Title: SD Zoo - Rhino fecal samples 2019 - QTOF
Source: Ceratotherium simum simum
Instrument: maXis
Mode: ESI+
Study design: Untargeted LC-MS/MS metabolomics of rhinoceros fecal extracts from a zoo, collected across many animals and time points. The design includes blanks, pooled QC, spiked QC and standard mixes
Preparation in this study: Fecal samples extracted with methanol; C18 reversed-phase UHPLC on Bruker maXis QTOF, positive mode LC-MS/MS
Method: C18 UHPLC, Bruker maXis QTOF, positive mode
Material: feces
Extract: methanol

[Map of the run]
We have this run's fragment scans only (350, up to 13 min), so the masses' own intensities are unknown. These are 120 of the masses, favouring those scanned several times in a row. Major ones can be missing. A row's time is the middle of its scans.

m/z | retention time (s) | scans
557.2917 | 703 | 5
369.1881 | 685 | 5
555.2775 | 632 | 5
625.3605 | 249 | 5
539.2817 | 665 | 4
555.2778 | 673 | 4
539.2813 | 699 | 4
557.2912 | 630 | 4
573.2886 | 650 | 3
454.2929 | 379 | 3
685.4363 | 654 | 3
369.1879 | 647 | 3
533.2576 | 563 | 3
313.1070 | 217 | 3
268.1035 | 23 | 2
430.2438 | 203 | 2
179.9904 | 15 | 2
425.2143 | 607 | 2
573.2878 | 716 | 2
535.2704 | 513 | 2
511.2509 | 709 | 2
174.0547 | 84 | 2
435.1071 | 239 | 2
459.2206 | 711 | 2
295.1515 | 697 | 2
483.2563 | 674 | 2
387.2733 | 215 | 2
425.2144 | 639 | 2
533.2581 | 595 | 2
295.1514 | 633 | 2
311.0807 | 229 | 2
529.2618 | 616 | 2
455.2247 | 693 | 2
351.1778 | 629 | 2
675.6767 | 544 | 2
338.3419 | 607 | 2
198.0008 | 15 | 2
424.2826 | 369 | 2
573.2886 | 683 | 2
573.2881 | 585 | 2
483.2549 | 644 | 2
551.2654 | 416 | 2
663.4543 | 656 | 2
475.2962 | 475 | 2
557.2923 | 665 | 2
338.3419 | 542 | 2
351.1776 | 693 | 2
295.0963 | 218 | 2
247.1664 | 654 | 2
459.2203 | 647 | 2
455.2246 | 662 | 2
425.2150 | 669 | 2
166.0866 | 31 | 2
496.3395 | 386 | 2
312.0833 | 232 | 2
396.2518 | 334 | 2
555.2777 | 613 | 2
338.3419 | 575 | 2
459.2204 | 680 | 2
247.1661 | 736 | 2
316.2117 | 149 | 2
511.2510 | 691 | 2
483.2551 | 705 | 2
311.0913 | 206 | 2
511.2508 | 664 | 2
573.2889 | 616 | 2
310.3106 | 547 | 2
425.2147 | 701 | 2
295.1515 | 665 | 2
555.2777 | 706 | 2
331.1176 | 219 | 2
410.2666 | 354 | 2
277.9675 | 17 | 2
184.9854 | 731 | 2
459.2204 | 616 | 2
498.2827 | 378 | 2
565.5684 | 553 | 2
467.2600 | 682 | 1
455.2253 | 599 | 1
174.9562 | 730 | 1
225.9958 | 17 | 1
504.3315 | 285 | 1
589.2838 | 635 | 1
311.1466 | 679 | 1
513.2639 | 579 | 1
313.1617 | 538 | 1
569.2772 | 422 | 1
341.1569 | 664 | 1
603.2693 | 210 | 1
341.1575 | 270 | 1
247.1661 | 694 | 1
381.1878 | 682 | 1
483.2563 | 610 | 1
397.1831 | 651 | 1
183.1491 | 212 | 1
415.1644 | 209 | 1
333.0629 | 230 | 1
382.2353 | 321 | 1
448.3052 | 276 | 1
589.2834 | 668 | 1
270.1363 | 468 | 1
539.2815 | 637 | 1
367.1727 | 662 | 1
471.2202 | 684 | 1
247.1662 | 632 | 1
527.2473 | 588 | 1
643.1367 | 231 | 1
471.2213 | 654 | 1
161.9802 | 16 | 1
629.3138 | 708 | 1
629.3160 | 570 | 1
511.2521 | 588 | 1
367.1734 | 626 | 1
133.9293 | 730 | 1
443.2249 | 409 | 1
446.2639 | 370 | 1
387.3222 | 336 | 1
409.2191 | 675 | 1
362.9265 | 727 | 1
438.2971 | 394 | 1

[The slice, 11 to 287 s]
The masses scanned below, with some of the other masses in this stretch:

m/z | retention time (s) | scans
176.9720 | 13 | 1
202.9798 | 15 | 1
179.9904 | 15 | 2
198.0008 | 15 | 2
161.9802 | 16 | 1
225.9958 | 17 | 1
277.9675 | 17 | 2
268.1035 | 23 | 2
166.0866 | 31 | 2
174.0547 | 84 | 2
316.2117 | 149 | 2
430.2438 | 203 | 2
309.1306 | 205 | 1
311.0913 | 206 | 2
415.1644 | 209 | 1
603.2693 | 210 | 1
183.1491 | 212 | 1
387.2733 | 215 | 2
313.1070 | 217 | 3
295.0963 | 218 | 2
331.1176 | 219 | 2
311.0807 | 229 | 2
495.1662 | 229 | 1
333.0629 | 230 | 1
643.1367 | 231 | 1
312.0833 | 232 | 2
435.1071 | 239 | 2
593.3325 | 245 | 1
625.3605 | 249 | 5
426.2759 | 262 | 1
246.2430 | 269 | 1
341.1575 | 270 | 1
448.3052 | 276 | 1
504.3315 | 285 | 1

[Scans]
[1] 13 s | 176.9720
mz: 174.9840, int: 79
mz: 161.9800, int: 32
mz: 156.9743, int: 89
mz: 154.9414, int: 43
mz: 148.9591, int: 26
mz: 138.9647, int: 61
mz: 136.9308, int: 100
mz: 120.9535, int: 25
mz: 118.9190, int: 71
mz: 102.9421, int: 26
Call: Reads as inorganic or metal-containing ion.

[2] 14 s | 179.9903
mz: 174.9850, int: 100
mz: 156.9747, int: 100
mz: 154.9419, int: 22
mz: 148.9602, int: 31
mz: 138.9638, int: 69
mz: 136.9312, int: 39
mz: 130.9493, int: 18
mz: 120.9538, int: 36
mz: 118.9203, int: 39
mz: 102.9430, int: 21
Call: Reads as inorganic or metal-containing ion.

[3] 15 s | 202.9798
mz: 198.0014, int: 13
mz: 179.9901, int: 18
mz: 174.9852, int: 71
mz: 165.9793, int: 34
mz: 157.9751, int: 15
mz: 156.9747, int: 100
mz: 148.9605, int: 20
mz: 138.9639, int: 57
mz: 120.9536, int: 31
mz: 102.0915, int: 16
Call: Reads as inorganic or metal-containing ion.

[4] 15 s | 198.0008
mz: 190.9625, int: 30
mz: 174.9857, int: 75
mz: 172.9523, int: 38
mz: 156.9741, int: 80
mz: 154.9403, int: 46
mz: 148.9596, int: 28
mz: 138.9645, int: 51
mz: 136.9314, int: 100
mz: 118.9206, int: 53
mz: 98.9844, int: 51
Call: Reads as inorganic or metal-containing ion.

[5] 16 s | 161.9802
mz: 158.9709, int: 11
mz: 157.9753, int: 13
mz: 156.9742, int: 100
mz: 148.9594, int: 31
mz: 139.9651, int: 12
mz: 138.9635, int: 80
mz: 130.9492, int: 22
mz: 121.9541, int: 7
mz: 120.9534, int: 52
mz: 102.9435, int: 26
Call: Reads as inorganic or metal-containing ion.

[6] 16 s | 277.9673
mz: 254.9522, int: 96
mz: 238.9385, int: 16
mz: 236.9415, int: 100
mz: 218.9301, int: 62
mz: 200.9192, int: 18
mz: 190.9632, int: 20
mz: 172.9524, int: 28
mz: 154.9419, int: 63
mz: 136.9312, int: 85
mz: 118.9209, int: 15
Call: Reads as inorganic or metal-containing ion.

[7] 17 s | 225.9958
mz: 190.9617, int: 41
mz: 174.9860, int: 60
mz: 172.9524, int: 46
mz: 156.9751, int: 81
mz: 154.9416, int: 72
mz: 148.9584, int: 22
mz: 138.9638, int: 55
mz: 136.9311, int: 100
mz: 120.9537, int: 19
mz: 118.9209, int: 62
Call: Reads as inorganic or metal-containing ion.

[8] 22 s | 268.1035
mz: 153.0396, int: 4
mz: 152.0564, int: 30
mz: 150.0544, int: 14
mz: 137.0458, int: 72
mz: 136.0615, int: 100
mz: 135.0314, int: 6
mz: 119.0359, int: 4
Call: Tentatively Adenosine, Nc1ncnc2c1ncn2C1OC(CO)C(O)C1O (C10H13N5O4, [M+H]+). Class: Purine nucleosides.
Chance of each structure for C10H13N5O4 [M+H]+: Adenosine, Nc1ncnc2c1ncn2C1OC(CO)C(O)C1O 0.65; 2'-Deoxyguanosine, N=c1nc(O)c2ncn(C3CC(O)C(CO)O3)c2[nH]1 0.03; none of these 0.32
Annotated peaks: 153.0396 = C5H5N4O2+ (C5H9NO2 lost); 152.0564 = C5H6N5O+ (C5H8O3 lost); 150.0544 = C8H8NO2+ (C2H6N4O2 lost); 136.0615 = C5H6N5+ (C5H8O4 lost); 119.0359 = C5H3N4+ (C5H11NO4 lost)

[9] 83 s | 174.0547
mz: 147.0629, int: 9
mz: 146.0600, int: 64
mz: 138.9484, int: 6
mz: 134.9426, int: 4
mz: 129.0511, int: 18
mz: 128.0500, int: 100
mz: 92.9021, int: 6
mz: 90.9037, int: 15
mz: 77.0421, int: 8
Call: Tentatively 2-quinolinecarboxylic acid, O=C(O)c1ccc2ccccc2n1 (C10H7NO2, [M+H]+). A better scan would help confirm this.
Chance of each structure for C10H7NO2 [M+H]+: 2-quinolinecarboxylic acid, O=C(O)c1ccc2ccccc2n1 0.58; none of these 0.42
Annotated peaks: 146.0600 = C9H8NO+ (CO lost); 128.0500 = C9H6N+ (CH2O2 lost)

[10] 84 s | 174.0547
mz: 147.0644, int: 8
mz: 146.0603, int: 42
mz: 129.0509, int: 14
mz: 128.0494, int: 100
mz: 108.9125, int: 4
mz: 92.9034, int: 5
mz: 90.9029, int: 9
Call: Tentatively 2-quinolinecarboxylic acid, O=C(O)c1ccc2ccccc2n1 (C10H7NO2, [M+H]+).
Chance of each structure for C10H7NO2 [M+H]+: 2-quinolinecarboxylic acid, O=C(O)c1ccc2ccccc2n1 0.64; none of these 0.36
Annotated peaks: 146.0603 = C9H8NO+ (CO lost); 128.0494 = C9H6N+ (CH2O2 lost)

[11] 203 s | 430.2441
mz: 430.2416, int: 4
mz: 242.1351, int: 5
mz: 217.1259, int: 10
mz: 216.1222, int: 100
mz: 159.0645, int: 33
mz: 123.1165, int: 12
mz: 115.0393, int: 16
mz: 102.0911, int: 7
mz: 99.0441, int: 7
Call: [M+H]+ of C21H35NO8, probably COC(=O)CCC(=O)OCCN1C(C)(C)CC(OC(=O)CCC(=O)OC)CC1(C)C. Class: Carboxylic acids and derivatives.
Chance of each structure for C21H35NO8 [M+H]+: COC(=O)CCC(=O)OCCN1C(C)(C)CC(OC(=O)CCC(=O)OC)CC1(C)C 0.78; none of these 0.22
Annotated peaks: 430.2416 = precursor; 216.1222 = C10H18NO4+; 159.0645 = C7H11O4+ from *CCOC(=O)CCC(=O)OC; 123.1165 = C9H15+; 115.0393 = C5H7O3+ from *C(=O)CCC(=O)OC; 102.0911 = C5H12NO+; 99.0441 = C5H7O2+

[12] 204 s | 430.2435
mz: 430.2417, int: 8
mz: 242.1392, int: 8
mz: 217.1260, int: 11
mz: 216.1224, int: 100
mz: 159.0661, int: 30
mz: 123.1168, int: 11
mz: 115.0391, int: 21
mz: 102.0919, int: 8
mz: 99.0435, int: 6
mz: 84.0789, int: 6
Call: [M+H]+ of C21H35NO8, probably COC(=O)CCC(=O)OCCN1C(C)(C)CC(OC(=O)CCC(=O)OC)CC1(C)C. Class: Carboxylic acids and derivatives.
Chance of each structure for C21H35NO8 [M+H]+: COC(=O)CCC(=O)OCCN1C(C)(C)CC(OC(=O)CCC(=O)OC)CC1(C)C 0.78; none of these 0.22
Annotated peaks: 430.2417 = precursor; 242.1392 = C12H20NO4+ (C9H16O4 lost); 216.1224 = C10H18NO4+; 159.0661 = C7H11O4+ from *CCOC(=O)CCC(=O)OC; 123.1168 = C9H15+; 115.0391 = C5H7O3+ from *C(=O)CCC(=O)OC; 102.0919 = C5H12NO+; 99.0435 = C5H7O2+

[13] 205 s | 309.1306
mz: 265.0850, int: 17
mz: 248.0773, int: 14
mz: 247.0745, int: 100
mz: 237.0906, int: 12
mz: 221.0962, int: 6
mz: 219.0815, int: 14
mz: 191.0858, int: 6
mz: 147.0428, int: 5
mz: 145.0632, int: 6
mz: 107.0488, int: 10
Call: Reads as metal adduct ion.

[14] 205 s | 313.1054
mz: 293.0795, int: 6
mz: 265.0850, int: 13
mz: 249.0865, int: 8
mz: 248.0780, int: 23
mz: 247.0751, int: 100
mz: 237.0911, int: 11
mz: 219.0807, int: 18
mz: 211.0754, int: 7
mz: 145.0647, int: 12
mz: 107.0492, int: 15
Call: C18H17O5+; most likely C18H16O5 as [M+H]+. No structure assigned.
Annotated peaks: 265.0850 = C17H13O3+ (CH4O2 lost); 247.0751 = C17H11O2+; 237.0911 = C16H13O2+ (C2H4O3 lost); 219.0807 = C16H11O+ (C2H6O4 lost); 211.0754 = C14H11O2+ (C4H6O3 lost); 145.0647 = C10H9O+ (C8H8O4 lost); 107.0492 = C7H7O+

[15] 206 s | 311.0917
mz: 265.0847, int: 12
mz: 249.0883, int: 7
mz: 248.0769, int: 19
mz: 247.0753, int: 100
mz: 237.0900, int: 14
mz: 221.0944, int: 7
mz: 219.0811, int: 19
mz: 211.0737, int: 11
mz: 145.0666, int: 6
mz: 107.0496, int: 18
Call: C18H15O5+; most likely C18H14O5 as [M+H]+. No structure assigned.
Annotated peaks: 265.0847 = C17H13O3+ (CH2O2 lost); 247.0753 = C17H11O2+ (CH2O2 + H2O lost); 237.0900 = C16H13O2+ (C2H2O3 lost); 219.0811 = C16H11O+ (C2H4O4 lost); 107.0496 = C7H7O+

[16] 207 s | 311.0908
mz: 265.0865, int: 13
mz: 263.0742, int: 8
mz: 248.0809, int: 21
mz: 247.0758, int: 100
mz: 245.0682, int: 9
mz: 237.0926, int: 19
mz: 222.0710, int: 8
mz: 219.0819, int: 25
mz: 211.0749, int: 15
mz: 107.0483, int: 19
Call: C18H15O5+; most likely C18H14O5 as [M+H]+. No structure assigned.
Annotated peaks: 265.0865 = C17H13O3+ (CH2O2 lost); 247.0758 = C17H11O2+ (CH2O2 + H2O lost); 237.0926 = C16H13O2+ (C2H2O3 lost); 219.0819 = C16H11O+ (C2H4O4 lost); 211.0749 = C14H11O2+ (C4H4O3 lost); 107.0483 = C7H7O+

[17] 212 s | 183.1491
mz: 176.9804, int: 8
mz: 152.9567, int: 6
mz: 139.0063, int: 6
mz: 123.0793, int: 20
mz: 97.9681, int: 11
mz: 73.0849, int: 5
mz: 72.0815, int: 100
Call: Small ions: 72.0815 C4H10N+. Formula candidates: C10H19N2O+ 0.46. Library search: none.

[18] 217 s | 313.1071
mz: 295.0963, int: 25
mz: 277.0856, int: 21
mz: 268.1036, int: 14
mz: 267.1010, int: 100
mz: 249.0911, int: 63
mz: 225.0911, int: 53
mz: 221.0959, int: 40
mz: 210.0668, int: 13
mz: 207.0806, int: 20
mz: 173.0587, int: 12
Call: C18H17O5+; most likely C18H16O5 as [M+H]+. No structure assigned.
Annotated peaks: 295.0963 = C18H15O4+ (H2O lost); 277.0856 = C18H13O3+ (2 H2O lost); 267.1010 = C17H15O3+ (CH2O2 lost); 249.0911 = C17H13O2+ (CH2O2 + H2O lost); 225.0911 = C15H13O2+ (C3H4O3 lost); 221.0959 = C16H13O+ (C2H4O4 lost); 207.0806 = C15H11O+ (C3H6O4 lost); 173.0587 = C11H9O2+ (C7H8O3 lost)

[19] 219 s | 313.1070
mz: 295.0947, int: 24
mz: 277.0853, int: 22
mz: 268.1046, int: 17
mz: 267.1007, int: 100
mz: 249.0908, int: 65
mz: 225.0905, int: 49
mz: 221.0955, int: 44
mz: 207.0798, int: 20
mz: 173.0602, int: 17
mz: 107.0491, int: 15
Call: C18H17O5+; most likely C18H16O5 as [M+H]+. No structure assigned.
Annotated peaks: 295.0947 = C18H15O4+ (H2O lost); 277.0853 = C18H13O3+ (2 H2O lost); 267.1007 = C17H15O3+ (CH2O2 lost); 249.0908 = C17H13O2+ (CH2O2 + H2O lost); 225.0905 = C15H13O2+ (C3H4O3 lost); 221.0955 = C16H13O+ (C2H4O4 lost); 207.0798 = C15H11O+ (C3H6O4 lost); 173.0602 = C11H9O2+ (C7H8O3 lost); 107.0491 = C7H7O+

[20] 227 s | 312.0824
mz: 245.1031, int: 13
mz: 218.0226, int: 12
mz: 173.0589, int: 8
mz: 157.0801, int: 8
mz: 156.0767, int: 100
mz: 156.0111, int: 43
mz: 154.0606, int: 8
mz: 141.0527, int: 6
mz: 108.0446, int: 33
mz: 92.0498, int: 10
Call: Tentatively Sulfadimethoxine, COc1cc(NS(=O)(=O)c2ccc(N)cc2)nc(OC)n1 (C12H14N4O4S, [M+H]+). What was isolated is the M+1 isotope of that ion.

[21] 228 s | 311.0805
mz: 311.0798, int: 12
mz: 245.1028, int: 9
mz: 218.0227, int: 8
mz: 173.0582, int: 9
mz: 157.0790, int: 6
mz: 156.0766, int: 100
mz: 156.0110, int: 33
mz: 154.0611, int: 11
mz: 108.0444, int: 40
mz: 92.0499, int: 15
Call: [M+H]+ of C12H14N4O4S, probably Sulfadimethoxine, COc1cc(NS(=O)(=O)c2ccc(N)cc2)nc(OC)n1. Class: Benzene and substituted derivatives.
Chance of each structure for C12H14N4O4S [M+H]+: Sulfadimethoxine, COc1cc(NS(=O)(=O)c2ccc(N)cc2)nc(OC)n1 0.79; sulphamoprine, COc1cc(OC)nc(NS(=O)(=O)c2ccc(N)cc2)n1 0.09; Sulfadoxine, COc1ncnc(NS(=O)(=O)c2ccc(N)cc2)c1OC 0.05; none of these 0.07
Annotated peaks: 311.0798 = precursor; 245.1028 = C12H13N4O2+ (H2O2S lost); 218.0227 = C6H8N3O4S+ from *S(=O)(=O)Nc1cc(OC)nc(OC)n1; 156.0766 = C6H10N3O2+ from *Nc1cc(OC)nc(OC)n1; 156.0110 = C6H6NO2S+ from *S(=O)(=O)c1ccc(N)cc1; 154.0611 = C6H8N3O2+ from *Nc1cc(OC)nc(OC)n1; 108.0444 = C6H6NO+; 92.0499 = C6H6N+ from *c1ccc(N)cc1

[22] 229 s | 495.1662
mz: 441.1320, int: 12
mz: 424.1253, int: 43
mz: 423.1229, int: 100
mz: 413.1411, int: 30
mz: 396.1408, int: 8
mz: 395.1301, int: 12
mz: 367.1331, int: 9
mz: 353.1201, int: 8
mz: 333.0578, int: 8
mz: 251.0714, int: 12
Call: Best ion formula, uncertain: C27H27O9+. This ion alone may not settle the call.
Annotated peaks: 441.1320 = C27H21O6+ (3 H2O lost); 423.1229 = C27H19O5+; 413.1411 = C26H21O5+; 395.1301 = C26H19O4+; 367.1331 = C25H19O3+; 353.1201 = C24H17O3+; 251.0714 = C16H11O3+

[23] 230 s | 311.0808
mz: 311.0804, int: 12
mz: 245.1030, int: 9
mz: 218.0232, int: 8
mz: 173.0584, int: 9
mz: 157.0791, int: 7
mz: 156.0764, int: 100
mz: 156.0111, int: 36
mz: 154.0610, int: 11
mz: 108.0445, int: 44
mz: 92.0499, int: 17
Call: [M+H]+ of C12H14N4O4S, probably Sulfadimethoxine, COc1cc(NS(=O)(=O)c2ccc(N)cc2)nc(OC)n1. Class: Benzene and substituted derivatives.
Chance of each structure for C12H14N4O4S [M+H]+: Sulfadimethoxine, COc1cc(NS(=O)(=O)c2ccc(N)cc2)nc(OC)n1 0.79; sulphamoprine, COc1cc(OC)nc(NS(=O)(=O)c2ccc(N)cc2)n1 0.09; Sulfadoxine, COc1ncnc(NS(=O)(=O)c2ccc(N)cc2)c1OC 0.05; none of these 0.07
Annotated peaks: 311.0804 = precursor; 245.1030 = C12H13N4O2+ (H2O2S lost); 218.0232 = C6H8N3O4S+ from *S(=O)(=O)Nc1cc(OC)nc(OC)n1; 156.0764 = C6H10N3O2+ from *Nc1cc(OC)nc(OC)n1; 156.0111 = C6H6NO2S+ from *S(=O)(=O)c1ccc(N)cc1; 154.0610 = C6H8N3O2+ from *Nc1cc(OC)nc(OC)n1; 108.0445 = C6H6NO+; 92.0499 = C6H6N+ from *c1ccc(N)cc1

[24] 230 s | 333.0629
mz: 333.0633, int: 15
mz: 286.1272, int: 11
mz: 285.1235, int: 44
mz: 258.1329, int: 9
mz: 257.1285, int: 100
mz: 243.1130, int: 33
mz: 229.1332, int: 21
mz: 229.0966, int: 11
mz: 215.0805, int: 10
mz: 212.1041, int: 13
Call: Elutes with scan 21, and together they fit one molecule, C12H14N4O4S, as [M+H]+ there and [M+Na]+ here. That would make the ion C12H14N4NaO4S+.

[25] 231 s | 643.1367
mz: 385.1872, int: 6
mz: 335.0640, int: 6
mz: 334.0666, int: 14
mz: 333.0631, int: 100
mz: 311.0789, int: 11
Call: Appears at about the same time as scan 21, and together they fit one molecule, C12H14N4O4S, as [M+H]+ there and [2M+Na]+ here. So this ion is probably C24H28N8NaO8S2+.

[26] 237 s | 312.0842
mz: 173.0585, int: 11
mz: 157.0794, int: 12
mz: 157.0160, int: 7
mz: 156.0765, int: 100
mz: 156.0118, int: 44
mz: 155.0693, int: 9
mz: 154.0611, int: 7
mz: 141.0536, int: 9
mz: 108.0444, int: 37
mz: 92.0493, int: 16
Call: Small ions: 92.0493 C6H6N+. Formula candidates: C13H18N3O2S2+ 0.37. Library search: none. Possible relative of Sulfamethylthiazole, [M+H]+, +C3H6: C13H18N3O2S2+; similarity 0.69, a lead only.

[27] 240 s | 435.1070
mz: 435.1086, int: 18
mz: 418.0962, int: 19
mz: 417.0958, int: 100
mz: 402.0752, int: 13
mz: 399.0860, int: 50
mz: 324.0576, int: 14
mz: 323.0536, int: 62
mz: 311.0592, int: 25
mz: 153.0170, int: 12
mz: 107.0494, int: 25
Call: C24H19O8+; most likely C24H18O8 as [M+H]+. No structure assigned. A better scan would help confirm this.
Annotated peaks: 435.1086 = precursor; 417.0958 = C24H17O7+ (H2O lost); 399.0860 = C24H15O6+ (2 H2O lost); 323.0536 = C18H11O6+ (C6H8O2 lost); 107.0494 = C7H7O+

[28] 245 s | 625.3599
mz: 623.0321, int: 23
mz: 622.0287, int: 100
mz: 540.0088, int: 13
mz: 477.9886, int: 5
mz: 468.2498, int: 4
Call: Best ion formula, uncertain: C34H49N4O7+. A better scan would help confirm this. Some main peaks are unassigned, so the spectrum may be mixed.

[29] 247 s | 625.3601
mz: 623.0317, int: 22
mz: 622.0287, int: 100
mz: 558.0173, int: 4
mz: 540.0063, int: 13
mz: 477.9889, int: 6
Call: Ion formula C34H49N4O7+; adduct and structure open. A better scan would help confirm this. Some main peaks are unassigned, so the spectrum may be mixed.

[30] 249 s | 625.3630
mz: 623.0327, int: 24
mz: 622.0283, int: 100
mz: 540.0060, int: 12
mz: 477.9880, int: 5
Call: Ion formula C34H49N4O7+; adduct and structure open. A better scan would help confirm this. Some main peaks are unassigned, so the spectrum may be mixed.

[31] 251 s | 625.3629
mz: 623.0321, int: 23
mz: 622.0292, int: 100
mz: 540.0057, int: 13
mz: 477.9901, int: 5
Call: Ion formula C34H49N4O7+; adduct and structure open. A better scan would help confirm this. Some main peaks are unassigned, so the spectrum may be mixed.

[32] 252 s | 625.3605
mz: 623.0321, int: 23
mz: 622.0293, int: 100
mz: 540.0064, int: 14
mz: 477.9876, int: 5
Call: Ion formula C34H49N4O7+; adduct and structure open. A better scan would help confirm this. Some main peaks are unassigned, so the spectrum may be mixed.

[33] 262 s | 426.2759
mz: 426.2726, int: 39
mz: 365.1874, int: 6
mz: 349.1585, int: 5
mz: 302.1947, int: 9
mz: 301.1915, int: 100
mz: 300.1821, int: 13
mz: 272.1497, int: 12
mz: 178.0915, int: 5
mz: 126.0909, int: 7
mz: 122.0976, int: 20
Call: Best ion formula, uncertain: C25H36N3O3+.
Annotated peaks: 426.2726 = precursor; 301.1915 = C18H25N2O2+ (C7H11NO lost); 126.0909 = C7H12NO+; 122.0976 = C8H12N+

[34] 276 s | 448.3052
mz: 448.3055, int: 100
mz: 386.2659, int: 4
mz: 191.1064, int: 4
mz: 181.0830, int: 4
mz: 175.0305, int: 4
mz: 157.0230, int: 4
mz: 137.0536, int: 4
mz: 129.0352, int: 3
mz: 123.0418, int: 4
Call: Best ion formula, uncertain: C26H42NO5+. A better scan would help confirm this.

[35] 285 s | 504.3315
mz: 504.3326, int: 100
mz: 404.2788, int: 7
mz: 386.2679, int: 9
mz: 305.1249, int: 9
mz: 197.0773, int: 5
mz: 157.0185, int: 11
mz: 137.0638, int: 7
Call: Best ion formula, uncertain: C27H47NNaO6+. A better scan would help confirm this.

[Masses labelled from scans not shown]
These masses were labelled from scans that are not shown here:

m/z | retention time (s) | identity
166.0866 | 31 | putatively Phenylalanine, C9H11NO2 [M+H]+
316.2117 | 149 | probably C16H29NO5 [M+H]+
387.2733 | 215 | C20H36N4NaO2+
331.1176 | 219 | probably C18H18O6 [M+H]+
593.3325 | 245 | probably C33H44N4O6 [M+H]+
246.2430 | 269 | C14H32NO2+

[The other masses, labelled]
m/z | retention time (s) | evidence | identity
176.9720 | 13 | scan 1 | probably an inorganic or metal-containing ion
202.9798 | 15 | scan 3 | probably an inorganic or metal-containing ion
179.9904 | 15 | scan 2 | probably an inorganic or metal-containing ion
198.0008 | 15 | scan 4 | probably an inorganic or metal-containing ion
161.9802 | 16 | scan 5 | probably an inorganic or metal-containing ion
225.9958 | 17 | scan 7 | probably an inorganic or metal-containing ion
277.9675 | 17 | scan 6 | probably an inorganic or metal-containing ion
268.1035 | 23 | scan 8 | tentatively Adenosine, C10H13N5O4 [M+H]+
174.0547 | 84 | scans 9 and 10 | tentatively 2-quinolinecarboxylic acid, C10H7NO2 [M+H]+
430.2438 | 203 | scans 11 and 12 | likely COC(=O)CCC(=O)OCCN1C(C)(C)CC(OC(=O)CCC(=O)OC)CC1(C)C, C21H35NO8 [M+H]+, usually a lab contaminant
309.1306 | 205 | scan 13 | probably a metal adduct ion
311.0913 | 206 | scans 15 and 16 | probably C18H14O5 [M+H]+
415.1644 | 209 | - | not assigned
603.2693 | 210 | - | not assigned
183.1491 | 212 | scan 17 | not assigned
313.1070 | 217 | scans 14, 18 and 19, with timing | probably [M+H-H2O]+ of the molecule that gives 331.1176 (C18H18O6)
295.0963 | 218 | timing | probably [M+H-2H2O]+ of the molecule that gives 331.1176 (C18H18O6)
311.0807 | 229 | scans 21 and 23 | likely Sulfadimethoxine, C12H14N4O4S [M+H]+, often an added standard
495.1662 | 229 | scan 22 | tentatively C27H27O9+
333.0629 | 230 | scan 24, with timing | probably [M+Na]+ of the molecule that gives 311.0807 (likely Sulfadimethoxine), often an added standard
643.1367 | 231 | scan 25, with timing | probably [2M+Na]+ of the molecule that gives 311.0807 (likely Sulfadimethoxine), often an added standard
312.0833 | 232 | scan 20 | perhaps an isotope peak of C12H15N4O4S+
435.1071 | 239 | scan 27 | probably C24H18O8 [M+H]+
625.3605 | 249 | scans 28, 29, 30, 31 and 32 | tentatively C34H49N4O7+ (the spectrum may be mixed)
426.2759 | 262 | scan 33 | tentatively C25H36N3O3+
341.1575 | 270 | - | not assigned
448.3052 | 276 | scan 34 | tentatively C26H42NO5+
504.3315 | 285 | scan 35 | tentatively C27H47NNaO6+

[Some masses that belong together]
- At 219 s, 3 masses probably come from one molecule, C18H18O6: 331.1176 [M+H]+, 313.1070 [M+H-H2O]+ and 295.0963 [M+H-2H2O]+.
- At 229 s, 3 masses probably come from one molecule, likely Sulfadimethoxine (C12H14N4O4S), often an added standard: 311.0807 [M+H]+, 333.0629 [M+Na]+ and 643.1367 [2M+Na]+.